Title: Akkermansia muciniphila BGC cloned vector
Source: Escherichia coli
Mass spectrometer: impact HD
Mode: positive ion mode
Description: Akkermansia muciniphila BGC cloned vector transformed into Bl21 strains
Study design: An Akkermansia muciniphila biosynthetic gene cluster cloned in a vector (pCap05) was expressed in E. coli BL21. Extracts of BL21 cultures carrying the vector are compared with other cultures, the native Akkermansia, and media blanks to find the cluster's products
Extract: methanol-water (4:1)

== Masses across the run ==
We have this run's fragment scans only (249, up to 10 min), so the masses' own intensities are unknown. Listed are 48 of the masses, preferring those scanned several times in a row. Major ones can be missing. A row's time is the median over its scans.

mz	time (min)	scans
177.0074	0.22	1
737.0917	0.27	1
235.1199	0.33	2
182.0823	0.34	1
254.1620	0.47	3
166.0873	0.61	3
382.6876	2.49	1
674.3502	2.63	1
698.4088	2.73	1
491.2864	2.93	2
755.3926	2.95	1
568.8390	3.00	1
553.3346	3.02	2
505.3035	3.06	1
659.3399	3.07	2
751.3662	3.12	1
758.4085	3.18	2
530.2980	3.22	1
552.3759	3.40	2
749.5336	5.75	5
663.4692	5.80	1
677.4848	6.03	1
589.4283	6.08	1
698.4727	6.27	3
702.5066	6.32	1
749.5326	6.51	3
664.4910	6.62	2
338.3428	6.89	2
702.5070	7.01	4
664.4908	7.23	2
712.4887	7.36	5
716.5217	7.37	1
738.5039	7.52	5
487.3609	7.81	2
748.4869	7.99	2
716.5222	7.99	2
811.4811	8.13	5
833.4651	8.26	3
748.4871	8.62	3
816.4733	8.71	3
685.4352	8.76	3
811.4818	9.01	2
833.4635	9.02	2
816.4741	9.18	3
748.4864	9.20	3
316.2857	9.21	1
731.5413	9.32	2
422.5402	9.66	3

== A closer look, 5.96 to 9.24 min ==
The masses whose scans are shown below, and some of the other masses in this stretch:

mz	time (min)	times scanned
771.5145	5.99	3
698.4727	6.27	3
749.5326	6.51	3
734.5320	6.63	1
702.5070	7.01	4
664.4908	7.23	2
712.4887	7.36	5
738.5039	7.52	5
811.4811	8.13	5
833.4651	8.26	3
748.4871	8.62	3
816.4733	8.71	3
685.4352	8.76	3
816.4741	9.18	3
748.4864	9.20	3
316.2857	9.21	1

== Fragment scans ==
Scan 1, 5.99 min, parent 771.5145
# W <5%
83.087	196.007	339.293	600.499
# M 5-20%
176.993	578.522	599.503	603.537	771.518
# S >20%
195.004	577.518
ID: Ion C40H77NaO10P+, likely [M+Na]+ of C40H77O10P; structure open. (p = 0.89). Class: Glycerophospholipids.
Peak assignments: 176.993 = C3H7NaO5P+ | 195.004 = C3H9NaO6P+ | 771.518 = precursor

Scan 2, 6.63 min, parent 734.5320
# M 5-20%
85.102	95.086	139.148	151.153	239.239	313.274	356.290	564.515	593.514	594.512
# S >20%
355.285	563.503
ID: Tentative formulas, best first: C41H72N3O8+ 0.13. Precursor loses C2H8NO4P to 593.514. Fragments with one fitting formula: 139.148 C10H19+, 95.086 C7H11+, 85.102 C6H13+.

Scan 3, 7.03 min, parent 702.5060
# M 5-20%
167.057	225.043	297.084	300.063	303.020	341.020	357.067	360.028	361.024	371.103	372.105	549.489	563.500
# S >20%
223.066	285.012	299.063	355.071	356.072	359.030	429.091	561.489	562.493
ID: Reads as siloxane background ion. (p = 0.95)

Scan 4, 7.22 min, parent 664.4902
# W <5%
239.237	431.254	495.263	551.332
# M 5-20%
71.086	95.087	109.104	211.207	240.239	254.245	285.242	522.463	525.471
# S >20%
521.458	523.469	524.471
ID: The ion is C35H71NO8P+.

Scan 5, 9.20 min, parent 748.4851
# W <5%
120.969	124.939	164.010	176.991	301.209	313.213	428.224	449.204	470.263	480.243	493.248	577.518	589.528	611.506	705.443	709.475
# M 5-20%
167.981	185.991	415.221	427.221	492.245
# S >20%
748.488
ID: Not annotated.

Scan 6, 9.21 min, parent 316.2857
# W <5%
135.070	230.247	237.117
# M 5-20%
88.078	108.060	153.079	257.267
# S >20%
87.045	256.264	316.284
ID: Tentative formulas, best first: C18H38NO3+ 0.22. Precursor loses C2H4O2 to 256.264.

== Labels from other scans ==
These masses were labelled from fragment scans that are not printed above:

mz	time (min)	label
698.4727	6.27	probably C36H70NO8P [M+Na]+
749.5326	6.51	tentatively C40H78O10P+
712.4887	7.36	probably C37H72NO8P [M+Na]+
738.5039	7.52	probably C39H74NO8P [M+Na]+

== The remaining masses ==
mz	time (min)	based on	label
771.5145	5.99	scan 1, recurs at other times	probably C40H77O10P [M+Na]+ (perhaps background, or a peak's tail)
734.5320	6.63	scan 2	no label
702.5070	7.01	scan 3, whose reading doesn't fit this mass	no label
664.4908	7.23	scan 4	probably C35H71NO8P+
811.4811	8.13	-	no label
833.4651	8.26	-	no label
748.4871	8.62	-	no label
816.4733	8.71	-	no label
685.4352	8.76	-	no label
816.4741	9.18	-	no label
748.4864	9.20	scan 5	no label
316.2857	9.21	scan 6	no label